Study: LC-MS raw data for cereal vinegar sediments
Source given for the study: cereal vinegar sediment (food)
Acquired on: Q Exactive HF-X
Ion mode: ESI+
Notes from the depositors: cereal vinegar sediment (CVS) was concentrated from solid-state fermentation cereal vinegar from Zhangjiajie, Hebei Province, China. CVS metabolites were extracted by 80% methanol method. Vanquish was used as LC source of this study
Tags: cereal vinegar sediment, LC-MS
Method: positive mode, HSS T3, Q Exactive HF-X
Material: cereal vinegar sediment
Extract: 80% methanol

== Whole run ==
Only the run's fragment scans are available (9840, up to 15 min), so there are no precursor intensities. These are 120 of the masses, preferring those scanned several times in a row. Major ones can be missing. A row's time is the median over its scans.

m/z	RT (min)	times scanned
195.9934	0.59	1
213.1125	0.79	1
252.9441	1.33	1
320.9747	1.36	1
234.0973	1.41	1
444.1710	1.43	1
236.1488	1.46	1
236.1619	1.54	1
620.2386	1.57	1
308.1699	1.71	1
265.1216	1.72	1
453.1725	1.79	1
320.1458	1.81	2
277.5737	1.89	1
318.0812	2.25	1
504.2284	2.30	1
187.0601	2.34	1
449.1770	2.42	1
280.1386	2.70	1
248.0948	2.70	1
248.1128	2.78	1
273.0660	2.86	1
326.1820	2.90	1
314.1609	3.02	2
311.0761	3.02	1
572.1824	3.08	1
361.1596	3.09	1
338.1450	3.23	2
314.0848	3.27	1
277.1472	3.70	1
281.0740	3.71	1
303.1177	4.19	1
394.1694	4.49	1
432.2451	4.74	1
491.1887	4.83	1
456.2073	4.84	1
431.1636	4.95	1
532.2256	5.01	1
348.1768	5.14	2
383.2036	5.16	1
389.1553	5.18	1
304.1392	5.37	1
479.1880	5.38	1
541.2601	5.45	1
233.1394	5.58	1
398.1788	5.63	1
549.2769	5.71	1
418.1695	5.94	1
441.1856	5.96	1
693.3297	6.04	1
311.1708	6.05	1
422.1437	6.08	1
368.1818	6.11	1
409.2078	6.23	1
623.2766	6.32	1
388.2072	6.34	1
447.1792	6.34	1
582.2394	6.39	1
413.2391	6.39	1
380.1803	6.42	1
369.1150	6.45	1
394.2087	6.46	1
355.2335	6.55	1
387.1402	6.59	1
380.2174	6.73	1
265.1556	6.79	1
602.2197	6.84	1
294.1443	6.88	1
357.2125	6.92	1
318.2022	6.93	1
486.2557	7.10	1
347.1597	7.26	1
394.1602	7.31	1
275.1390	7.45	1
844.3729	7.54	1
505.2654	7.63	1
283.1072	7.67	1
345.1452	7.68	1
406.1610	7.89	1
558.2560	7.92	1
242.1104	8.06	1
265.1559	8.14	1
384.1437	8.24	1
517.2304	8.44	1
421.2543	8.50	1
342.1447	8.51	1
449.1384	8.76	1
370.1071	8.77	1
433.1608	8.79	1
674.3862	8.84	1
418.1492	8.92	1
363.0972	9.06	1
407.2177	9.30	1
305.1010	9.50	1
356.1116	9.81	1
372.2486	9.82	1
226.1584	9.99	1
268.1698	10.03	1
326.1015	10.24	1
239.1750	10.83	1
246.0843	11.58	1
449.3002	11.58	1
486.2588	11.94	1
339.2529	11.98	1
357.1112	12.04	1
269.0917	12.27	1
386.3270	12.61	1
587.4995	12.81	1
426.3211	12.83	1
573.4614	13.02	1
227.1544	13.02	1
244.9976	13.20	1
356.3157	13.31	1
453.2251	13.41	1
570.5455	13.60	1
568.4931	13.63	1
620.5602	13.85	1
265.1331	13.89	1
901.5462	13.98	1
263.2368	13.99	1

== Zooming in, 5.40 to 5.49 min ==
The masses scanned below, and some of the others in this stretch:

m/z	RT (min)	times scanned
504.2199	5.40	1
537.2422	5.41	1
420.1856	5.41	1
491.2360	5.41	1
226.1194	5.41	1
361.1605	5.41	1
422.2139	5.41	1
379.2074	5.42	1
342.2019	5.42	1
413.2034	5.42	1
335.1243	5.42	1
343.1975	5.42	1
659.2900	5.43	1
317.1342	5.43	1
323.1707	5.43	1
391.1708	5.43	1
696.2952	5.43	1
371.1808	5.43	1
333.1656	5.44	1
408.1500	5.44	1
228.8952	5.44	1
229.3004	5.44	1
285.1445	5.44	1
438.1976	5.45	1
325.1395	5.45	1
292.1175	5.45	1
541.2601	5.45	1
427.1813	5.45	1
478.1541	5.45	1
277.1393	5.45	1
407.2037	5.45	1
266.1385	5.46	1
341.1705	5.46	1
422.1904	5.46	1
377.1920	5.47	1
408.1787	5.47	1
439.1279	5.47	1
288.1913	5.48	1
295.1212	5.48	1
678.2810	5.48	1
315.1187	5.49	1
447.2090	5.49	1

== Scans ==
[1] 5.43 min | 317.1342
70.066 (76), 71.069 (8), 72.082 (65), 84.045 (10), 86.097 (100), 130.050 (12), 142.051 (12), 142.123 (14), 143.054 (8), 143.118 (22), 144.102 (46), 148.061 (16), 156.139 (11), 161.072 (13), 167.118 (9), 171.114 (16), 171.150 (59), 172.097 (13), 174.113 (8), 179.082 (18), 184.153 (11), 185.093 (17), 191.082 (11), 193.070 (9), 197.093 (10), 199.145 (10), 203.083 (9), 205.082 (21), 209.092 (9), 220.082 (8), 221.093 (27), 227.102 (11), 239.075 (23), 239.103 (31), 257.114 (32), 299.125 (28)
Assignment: Tentative composition C13H21N2O7+.
Fragment ions:
- 70.066: C4H8N+
- 72.082: C4H10N+
- 84.045: C4H6NO+
- 86.097: C5H12N+
- 130.050: C5H8NO3+
- 142.051: C6H8NO3+
- 142.123: C8H16NO+
- 143.118: C7H15N2O+
- 144.102: C7H14NO2+
- 148.061: C5H10NO4+
- 156.139: C9H18NO+
- 161.072: C9H9N2O+
- 167.118: C9H15N2O+
- 171.114: C8H15N2O2+
- 171.150: C9H19N2O+
- 172.097: C8H14NO3+
- 174.113: C8H16NO3+
- 179.082: C9H11N2O2+
- 185.093: C8H13N2O3+
- 191.082: C10H11N2O2+
- 197.093: C9H13N2O3+
- 199.145: C10H19N2O2+
- 203.083: C11H11N2O2+
- 205.082: C7H13N2O5+
- 209.092: C10H13N2O3+
- 220.082: C8H14NO6+ (loss of C5H7NO)
- 221.093: C11H13N2O3+
- 239.103: C11H15N2O4+ (loss of C2H6O3)
- 257.114: C11H17N2O5+ (loss of C2H4O2)
- 299.125: C13H19N2O6+ (loss of H2O)

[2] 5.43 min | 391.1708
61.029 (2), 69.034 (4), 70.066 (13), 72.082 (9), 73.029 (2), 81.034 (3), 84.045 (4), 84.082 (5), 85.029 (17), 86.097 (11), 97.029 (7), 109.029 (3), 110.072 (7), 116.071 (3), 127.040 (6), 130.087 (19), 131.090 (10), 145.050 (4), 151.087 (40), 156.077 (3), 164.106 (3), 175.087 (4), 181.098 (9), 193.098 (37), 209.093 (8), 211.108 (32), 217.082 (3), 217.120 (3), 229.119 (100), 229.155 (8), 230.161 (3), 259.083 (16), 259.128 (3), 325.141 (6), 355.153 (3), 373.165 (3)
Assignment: C16H27N2O9+; most likely C16H26N2O9 as [M+H]+. No structure assigned.
Fragment ions:
- 70.066: C4H8N+
- 72.082: C4H10N+
- 84.082: C5H10N+
- 85.029: C4H5O2+
- 86.097: C5H12N+
- 97.029: C5H5O2+
- 127.040: C6H7O3+
- 130.087: C6H12NO2+
- 145.050: C6H9O4+
- 151.087: C8H11N2O+
- 181.098: C9H13N2O2+
- 193.098: C10H13N2O2+
- 209.093: C10H13N2O3+
- 211.108: C10H15N2O3+
- 229.119: C10H17N2O4+
- 229.155: C11H21N2O3+
- 259.083: C11H15O7+
- 325.141: C15H21N2O6+

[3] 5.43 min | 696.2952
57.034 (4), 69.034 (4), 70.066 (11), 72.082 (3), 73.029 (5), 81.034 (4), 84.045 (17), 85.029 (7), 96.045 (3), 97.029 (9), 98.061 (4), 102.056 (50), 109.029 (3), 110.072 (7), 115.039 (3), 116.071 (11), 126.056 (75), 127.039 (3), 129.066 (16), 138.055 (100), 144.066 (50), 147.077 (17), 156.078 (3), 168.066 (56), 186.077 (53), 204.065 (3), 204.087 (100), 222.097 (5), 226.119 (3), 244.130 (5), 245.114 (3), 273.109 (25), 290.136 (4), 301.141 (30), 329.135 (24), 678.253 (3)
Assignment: C27H46N5O16+; most likely C27H45N5O16 as [M+H]+. No structure assigned. Class: Saccharolipids.
Fragment ions:
- 57.034: C3H5O+
- 70.066: C4H8N+
- 73.029: C3H5O2+
- 84.045: C4H6NO+
- 85.029: C4H5O2+
- 97.029: C5H5O2+
- 102.056: C4H8NO2+
- 110.072: C5H8N3+
- 116.071: C5H10NO2+
- 126.056: C6H8NO2+
- 129.066: C5H9N2O2+
- 138.055: C7H8NO2+
- 144.066: C6H10NO3+
- 147.077: C5H11N2O3+
- 168.066: C8H10NO3+
- 186.077: C8H12NO4+
- 204.087: C8H14NO5+
- 222.097: C8H16NO6+
- 244.130: C10H18N3O4+
- 273.109: C11H17N2O6+
- 290.136: C11H20N3O6+
- 301.141: C13H21N2O6+
- 329.135: C14H21N2O7+

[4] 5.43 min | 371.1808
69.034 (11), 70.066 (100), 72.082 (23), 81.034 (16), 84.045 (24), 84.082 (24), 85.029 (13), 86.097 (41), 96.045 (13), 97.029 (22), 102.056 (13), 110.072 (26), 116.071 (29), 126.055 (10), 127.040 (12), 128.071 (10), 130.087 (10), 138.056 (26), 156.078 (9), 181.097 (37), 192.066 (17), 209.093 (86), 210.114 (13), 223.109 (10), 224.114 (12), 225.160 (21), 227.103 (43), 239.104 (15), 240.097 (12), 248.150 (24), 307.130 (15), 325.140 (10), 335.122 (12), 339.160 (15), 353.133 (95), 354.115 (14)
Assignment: Losses from the precursor: C2H6O to 325.140. Low-mass fragments fit 156.078 C6H10N3O2+, 138.056 C7H8NO2+, 130.087 C6H12NO2+, 128.071 C6H10NO2+, 127.040 C6H7O3+, 126.055 C6H8NO2+, 116.071 C5H10NO2+, 110.072 C5H8N3+, 102.056 C4H8NO2+, 97.029 C5H5O2+, 96.045 C5H6NO+, 86.097 C5H12N+, 85.029 C4H5O2+, 84.082 C5H10N+, 84.045 C4H6NO+, 81.034 C5H5O+, 72.082 C4H10N+, 70.066 C4H8N+, 69.034 C4H5O+. Often a marker: 110.072 (histidine immonium), 86.097 (leucine or isoleucine immonium), 84.082 (lysine or pipecolate immonium); isomers are possible.

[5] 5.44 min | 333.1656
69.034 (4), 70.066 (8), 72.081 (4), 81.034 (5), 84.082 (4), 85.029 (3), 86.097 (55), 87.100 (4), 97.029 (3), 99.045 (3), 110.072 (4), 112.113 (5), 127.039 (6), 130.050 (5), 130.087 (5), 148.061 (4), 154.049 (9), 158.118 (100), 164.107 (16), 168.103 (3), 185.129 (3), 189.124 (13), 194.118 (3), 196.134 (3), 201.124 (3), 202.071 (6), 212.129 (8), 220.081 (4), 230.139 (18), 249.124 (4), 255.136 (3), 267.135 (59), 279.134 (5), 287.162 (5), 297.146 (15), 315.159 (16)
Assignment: Composition C14H25N2O7+; not identified further. Class: Carboxylic acids and derivatives.
Fragment ions:
- 70.066: C4H8N+
- 72.081: C4H10N+
- 81.034: C5H5O+
- 86.097: C5H12N+
- 112.113: C7H14N+
- 127.039: C6H7O3+
- 130.050: C5H8NO3+
- 130.087: C6H12NO2+
- 158.118: C8H16NO2+
- 164.107: C10H14NO+
- 189.124: C8H17N2O3+
- 202.071: C8H12NO5+
- 212.129: C11H18NO3+
- 230.139: C11H20NO4+
- 267.135: C13H19N2O4+
- 279.134: C14H19N2O4+ (loss of 3 H2O)
- 287.162: C13H23N2O5+ (loss of CH2O2)
- 297.146: C14H21N2O5+ (loss of 2 H2O)

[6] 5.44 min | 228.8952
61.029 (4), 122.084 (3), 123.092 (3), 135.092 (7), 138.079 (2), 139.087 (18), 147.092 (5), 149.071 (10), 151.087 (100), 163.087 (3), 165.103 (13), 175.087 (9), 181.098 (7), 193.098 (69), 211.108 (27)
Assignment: No annotation.

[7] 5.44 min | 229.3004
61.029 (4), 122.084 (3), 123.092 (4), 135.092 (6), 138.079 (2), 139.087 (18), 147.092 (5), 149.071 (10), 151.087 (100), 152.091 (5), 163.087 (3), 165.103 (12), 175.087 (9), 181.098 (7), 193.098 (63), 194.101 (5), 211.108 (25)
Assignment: Unassigned.

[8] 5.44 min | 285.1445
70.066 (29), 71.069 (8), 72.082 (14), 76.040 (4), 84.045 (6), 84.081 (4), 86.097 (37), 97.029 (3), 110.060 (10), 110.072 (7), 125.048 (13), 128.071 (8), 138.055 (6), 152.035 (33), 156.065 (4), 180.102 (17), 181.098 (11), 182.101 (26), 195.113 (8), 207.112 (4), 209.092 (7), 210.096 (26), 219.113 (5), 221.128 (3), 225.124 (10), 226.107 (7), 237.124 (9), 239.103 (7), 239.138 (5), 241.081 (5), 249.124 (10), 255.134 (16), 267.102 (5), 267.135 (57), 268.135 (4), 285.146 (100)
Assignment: Composition C13H21N2O5+; not identified further.
Fragment ions:
- 70.066: C4H8N+
- 72.082: C4H10N+
- 76.040: C2H6NO2+
- 84.045: C4H6NO+
- 84.081: C5H10N+
- 86.097: C5H12N+
- 97.029: C5H5O2+
- 110.060: C6H8NO+
- 125.048: C6H7NO2+•
- 128.071: C6H10NO2+
- 138.055: C7H8NO2+
- 152.035: C7H6NO3+
- 180.102: C10H14NO2+
- 181.098: C9H13N2O2+
- 195.113: C10H15N2O2+ (loss of C3H6O3)
- 209.092: C10H13N2O3+ (loss of C3H8O2)
- 219.113: C12H15N2O2+
- 225.124: C11H17N2O3+ (loss of C2H4O2)
- 237.124: C12H17N2O3+ (loss of CH4O2)
- 239.103: C11H15N2O4+ (loss of C2H6O)
- 249.124: C13H17N2O3+ (loss of 2 H2O)
- 255.134: C12H19N2O4+ (loss of CH2O)
- 267.135: C13H19N2O4+ (loss of H2O)
- 285.146: C13H21N2O5+ (precursor)

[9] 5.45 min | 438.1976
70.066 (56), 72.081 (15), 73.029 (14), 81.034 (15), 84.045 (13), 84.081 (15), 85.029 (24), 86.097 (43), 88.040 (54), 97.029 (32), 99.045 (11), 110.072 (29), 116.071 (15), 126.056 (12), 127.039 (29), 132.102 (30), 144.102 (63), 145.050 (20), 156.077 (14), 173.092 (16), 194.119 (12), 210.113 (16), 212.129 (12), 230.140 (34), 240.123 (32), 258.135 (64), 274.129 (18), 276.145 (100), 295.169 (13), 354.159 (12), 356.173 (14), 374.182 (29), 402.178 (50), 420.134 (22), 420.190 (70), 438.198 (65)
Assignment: Tentative composition C18H32NO11+.
Fragment ions:
- 70.066: C4H8N+
- 72.081: C4H10N+
- 73.029: C3H5O2+
- 81.034: C5H5O+
- 84.045: C4H6NO+
- 84.081: C5H10N+
- 85.029: C4H5O2+
- 86.097: C5H12N+
- 88.040: C3H6NO2+
- 97.029: C5H5O2+
- 99.045: C5H7O2+
- 116.071: C5H10NO2+
- 126.056: C6H8NO2+
- 127.039: C6H7O3+
- 132.102: C6H14NO2+
- 144.102: C7H14NO2+
- 145.050: C6H9O4+
- 194.119: C11H16NO2+
- 210.113: C11H16NO3+
- 212.129: C11H18NO3+
- 230.140: C11H20NO4+
- 240.123: C12H18NO4+
- 258.135: C12H20NO5+
- 274.129: C12H20NO6+
- 276.145: C12H22NO6+
- 356.173: C17H26NO7+
- 374.182: C17H28NO8+ (loss of CH2O2 + H2O)
- 402.178: C18H28NO9+ (loss of 2 H2O)
- 438.198: C18H32NO11+ (precursor)

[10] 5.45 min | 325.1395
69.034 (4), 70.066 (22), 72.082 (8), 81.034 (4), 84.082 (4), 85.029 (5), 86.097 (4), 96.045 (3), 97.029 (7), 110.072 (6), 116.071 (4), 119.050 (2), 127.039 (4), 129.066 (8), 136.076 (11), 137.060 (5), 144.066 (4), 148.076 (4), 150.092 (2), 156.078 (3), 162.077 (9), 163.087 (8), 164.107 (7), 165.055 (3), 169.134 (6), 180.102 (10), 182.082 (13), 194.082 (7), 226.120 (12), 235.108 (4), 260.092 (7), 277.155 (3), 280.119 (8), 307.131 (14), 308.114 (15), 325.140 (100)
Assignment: Composition C15H21N2O6+; not identified further. Class: Carboxylic acids and derivatives.
Fragment ions:
- 69.034: C4H5O+
- 70.066: C4H8N+
- 72.082: C4H10N+
- 81.034: C5H5O+
- 84.082: C5H10N+
- 85.029: C4H5O2+
- 86.097: C5H12N+
- 96.045: C5H6NO+
- 97.029: C5H5O2+
- 116.071: C5H10NO2+
- 119.050: C8H7O+
- 127.039: C6H7O3+
- 129.066: C5H9N2O2+
- 136.076: C8H10NO+
- 137.060: C8H9O2+
- 144.066: C6H10NO3+
- 148.076: C9H10NO+
- 150.092: C9H12NO+
- 162.077: C6H12NO4+
- 163.087: C9H11N2O+
- 164.107: C10H14NO+
- 165.055: C9H9O3+
- 169.134: C9H17N2O+
- 180.102: C10H14NO2+
- 182.082: C9H12NO3+
- 194.082: C10H12NO3+
- 260.092: C14H14NO4+
- 280.119: C14H18NO5+ (loss of CH3NO)
- 307.131: C15H19N2O5+ (loss of H2O)
- 308.114: C15H18NO6+ (loss of NH3)
- 325.140: C15H21N2O6+ (precursor)

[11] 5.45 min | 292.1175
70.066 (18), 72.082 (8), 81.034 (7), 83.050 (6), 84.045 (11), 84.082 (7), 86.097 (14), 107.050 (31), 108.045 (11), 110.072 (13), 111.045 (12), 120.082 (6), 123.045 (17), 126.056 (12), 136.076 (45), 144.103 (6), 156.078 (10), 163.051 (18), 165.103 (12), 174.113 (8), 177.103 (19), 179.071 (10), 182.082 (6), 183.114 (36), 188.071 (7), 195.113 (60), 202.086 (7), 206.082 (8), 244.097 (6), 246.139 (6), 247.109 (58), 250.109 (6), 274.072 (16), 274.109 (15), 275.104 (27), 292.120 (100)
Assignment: Composition C15H18NO5+; not identified further. This scan alone may not settle the call.

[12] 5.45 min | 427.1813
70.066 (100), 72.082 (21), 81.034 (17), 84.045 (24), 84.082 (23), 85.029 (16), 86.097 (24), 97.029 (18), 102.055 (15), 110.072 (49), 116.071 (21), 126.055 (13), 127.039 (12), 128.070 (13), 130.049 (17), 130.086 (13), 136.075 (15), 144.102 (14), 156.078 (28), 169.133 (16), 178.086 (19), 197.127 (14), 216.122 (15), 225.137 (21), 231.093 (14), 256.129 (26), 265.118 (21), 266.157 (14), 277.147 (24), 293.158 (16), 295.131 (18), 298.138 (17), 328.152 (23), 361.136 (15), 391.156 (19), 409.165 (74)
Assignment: Low-mass fragments fit 156.078 C6H10N3O2+, 116.071 C5H10NO2+, 110.072 C5H8N3+, 97.029 C5H5O2+, 86.097 C5H12N+, 85.029 C4H5O2+, 84.082 C5H10N+, 84.045 C4H6NO+, 81.034 C5H5O+, 72.082 C4H10N+, 70.066 C4H8N+. Often a marker: 110.072 (histidine immonium), 86.097 (leucine or isoleucine immonium), 84.082 (lysine or pipecolate immonium); isomers are possible.

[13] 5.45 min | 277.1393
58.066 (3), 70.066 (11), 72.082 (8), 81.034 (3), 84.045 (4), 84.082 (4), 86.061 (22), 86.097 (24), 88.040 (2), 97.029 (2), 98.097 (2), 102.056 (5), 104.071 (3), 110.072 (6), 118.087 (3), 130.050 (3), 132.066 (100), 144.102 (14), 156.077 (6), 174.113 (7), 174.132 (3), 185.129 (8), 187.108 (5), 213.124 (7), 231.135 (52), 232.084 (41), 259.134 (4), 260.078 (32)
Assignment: C11H21N2O6+; most likely C11H20N2O6 as [M+H]+. No structure assigned. Class: Carboxylic acids and derivatives.
Fragment ions:
- 70.066: C4H8N+
- 72.082: C4H10N+
- 84.045: C4H6NO+
- 86.061: C4H8NO+
- 86.097: C5H12N+
- 102.056: C4H8NO2+
- 132.066: C5H10NO3+
- 144.102: C7H14NO2+
- 174.113: C8H16NO3+
- 185.129: C9H17N2O2+ (loss of C2H4O4)
- 187.108: C8H15N2O3+ (loss of C3H6O3)
- 213.124: C10H17N2O3+ (loss of CH2O2 + H2O)
- 231.135: C10H19N2O4+ (loss of CH2O2)
- 232.084: C9H14NO6+ (loss of C2H7N)

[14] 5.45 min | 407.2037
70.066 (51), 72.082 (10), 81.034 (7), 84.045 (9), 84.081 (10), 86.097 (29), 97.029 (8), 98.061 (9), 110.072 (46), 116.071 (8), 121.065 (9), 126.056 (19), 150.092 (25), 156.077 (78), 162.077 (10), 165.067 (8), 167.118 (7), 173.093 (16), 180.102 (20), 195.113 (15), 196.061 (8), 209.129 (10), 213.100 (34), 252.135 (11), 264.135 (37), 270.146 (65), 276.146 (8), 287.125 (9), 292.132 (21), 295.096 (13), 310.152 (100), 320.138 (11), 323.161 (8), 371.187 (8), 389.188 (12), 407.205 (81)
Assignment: C18H27N6O5+; most likely C18H26N6O5 as [M+H]+. No structure assigned. Class: Polypeptides.
Structure candidates for C18H26N6O5 [M+H]+, most likely first:
- 10% O=C(CNC(=O)C1CCCN1C(=O)C1CCCN1)NC(Cc1cnc[nH]1)C(=O)O (in silico)
- 90% something else
Fragment ions:
- 70.066: C4H8N+
- 72.082: C4H10N+
- 81.034: C5H5O+
- 84.045: C4H6NO+
- 84.081: C5H10N+
- 86.097: C5H12N+
- 97.029: C5H5O2+
- 98.061: C5H8NO+
- 110.072: C5H8N3+
- 116.071: C5H10NO2+
- 121.065: C8H9O+
- 126.056: C6H8NO2+
- 150.092: C9H12NO+
- 156.077: C6H10N3O2+
- 165.067: C8H9N2O2+
- 167.118: C9H15N2O+
- 173.093: C7H13N2O3+
- 180.102: C10H14NO2+
- 195.113: C10H15N2O2+
- 196.061: C9H10NO4+
- 209.129: C11H17N2O2+
- 213.100: C8H13N4O3+
- 252.135: C12H18N3O3+
- 264.135: C13H18N3O3+
- 270.146: C12H20N3O4+
- 295.096: C16H13N3O3+•
- 310.152: C13H20N5O4+ (loss of C5H7NO)
- 320.138: C14H18N5O4+ (loss of C4H9NO)
- 323.161: C16H23N2O5+ (loss of C2H4N4)
- 407.205: C18H27N6O5+ (precursor)

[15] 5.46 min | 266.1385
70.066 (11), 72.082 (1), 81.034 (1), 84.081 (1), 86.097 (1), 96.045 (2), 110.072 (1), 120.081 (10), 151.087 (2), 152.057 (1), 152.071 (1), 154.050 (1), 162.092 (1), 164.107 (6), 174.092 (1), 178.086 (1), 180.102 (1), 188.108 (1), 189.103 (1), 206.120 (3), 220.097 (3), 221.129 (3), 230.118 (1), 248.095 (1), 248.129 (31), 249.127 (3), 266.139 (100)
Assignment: Composition C14H20NO4+; not identified further.
Fragment ions:
- 70.066: C4H8N+
- 72.082: C4H10N+
- 84.081: C5H10N+
- 96.045: C5H6NO+
- 120.081: C8H10N+
- 154.050: C7H8NO3+
- 164.107: C10H14NO+
- 178.086: C10H12NO2+ (loss of C4H8O2)
- 230.118: C14H16NO2+ (loss of 2 H2O)
- 248.129: C14H18NO3+ (loss of H2O)
- 266.139: C14H20NO4+ (precursor)

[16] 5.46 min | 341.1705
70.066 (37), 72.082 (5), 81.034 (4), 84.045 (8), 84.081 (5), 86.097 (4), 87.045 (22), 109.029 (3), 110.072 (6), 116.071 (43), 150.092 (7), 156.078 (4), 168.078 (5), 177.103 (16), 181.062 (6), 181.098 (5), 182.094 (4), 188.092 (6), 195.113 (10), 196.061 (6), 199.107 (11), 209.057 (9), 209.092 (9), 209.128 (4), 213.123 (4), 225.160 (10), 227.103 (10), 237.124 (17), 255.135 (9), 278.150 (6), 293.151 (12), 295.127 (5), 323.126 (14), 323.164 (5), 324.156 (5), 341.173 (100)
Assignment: Tentative composition C16H25N2O6+.
Fragment ions:
- 70.066: C4H8N+
- 72.082: C4H10N+
- 81.034: C5H5O+
- 84.045: C4H6NO+
- 84.081: C5H10N+
- 86.097: C5H12N+
- 87.045: C4H7O2+
- 109.029: C6H5O2+
- 116.071: C5H10NO2+
- 150.092: C9H12NO+
- 168.078: C9H12O3+•
- 177.103: C10H13N2O+
- 181.062: C8H9N2O3+
- 181.098: C9H13N2O2+
- 188.092: C8H14NO4+
- 195.113: C10H15N2O2+
- 196.061: C9H10NO4+
- 209.057: C9H9N2O4+
- 209.092: C10H13N2O3+
- 213.123: C10H17N2O3+
- 225.160: C12H21N2O2+
- 227.103: C10H15N2O4+
- 237.124: C12H17N2O3+
- 255.135: C12H19N2O4+ (loss of C4H6O2)
- 293.151: C15H21N2O4+ (loss of CH4O2)
- 341.173: C16H25N2O6+ (precursor)

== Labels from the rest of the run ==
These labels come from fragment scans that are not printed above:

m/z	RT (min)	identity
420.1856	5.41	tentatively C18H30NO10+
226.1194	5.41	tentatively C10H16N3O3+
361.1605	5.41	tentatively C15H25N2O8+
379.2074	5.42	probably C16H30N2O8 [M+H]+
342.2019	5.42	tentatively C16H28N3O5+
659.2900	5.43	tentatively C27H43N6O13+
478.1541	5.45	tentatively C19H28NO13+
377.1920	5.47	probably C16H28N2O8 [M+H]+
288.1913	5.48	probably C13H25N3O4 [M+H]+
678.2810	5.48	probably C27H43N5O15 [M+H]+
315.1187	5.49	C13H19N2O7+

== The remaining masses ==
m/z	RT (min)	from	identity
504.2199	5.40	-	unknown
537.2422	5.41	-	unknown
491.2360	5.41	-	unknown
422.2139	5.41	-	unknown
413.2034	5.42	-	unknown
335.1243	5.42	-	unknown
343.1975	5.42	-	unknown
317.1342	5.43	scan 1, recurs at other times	tentatively C13H21N2O7+ (perhaps background, or a peak's tail)
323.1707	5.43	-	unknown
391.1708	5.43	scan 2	probably C16H26N2O9 [M+H]+
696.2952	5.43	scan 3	probably C27H45N5O16 [M+H]+
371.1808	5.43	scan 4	unknown
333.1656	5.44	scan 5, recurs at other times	C14H25N2O7+ (perhaps background, or a peak's tail)
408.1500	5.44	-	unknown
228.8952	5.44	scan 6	unknown
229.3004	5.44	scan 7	unknown
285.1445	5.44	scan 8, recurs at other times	C13H21N2O5+ (perhaps background, or a peak's tail)
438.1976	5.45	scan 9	tentatively C18H32NO11+
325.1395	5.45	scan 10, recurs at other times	C15H21N2O6+ (perhaps background, or a peak's tail)
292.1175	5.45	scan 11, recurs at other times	probably C15H18NO5+ (perhaps background, or a peak's tail)
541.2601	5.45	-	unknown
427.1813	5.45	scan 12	unknown
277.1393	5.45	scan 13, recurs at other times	probably C11H20N2O6 [M+H]+ (perhaps background, or a peak's tail)
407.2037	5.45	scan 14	probably C18H26N6O5 [M+H]+
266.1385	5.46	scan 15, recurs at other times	C14H20NO4+ (perhaps background, or a peak's tail)
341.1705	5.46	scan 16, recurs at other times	tentatively C16H25N2O6+ (perhaps background, or a peak's tail)
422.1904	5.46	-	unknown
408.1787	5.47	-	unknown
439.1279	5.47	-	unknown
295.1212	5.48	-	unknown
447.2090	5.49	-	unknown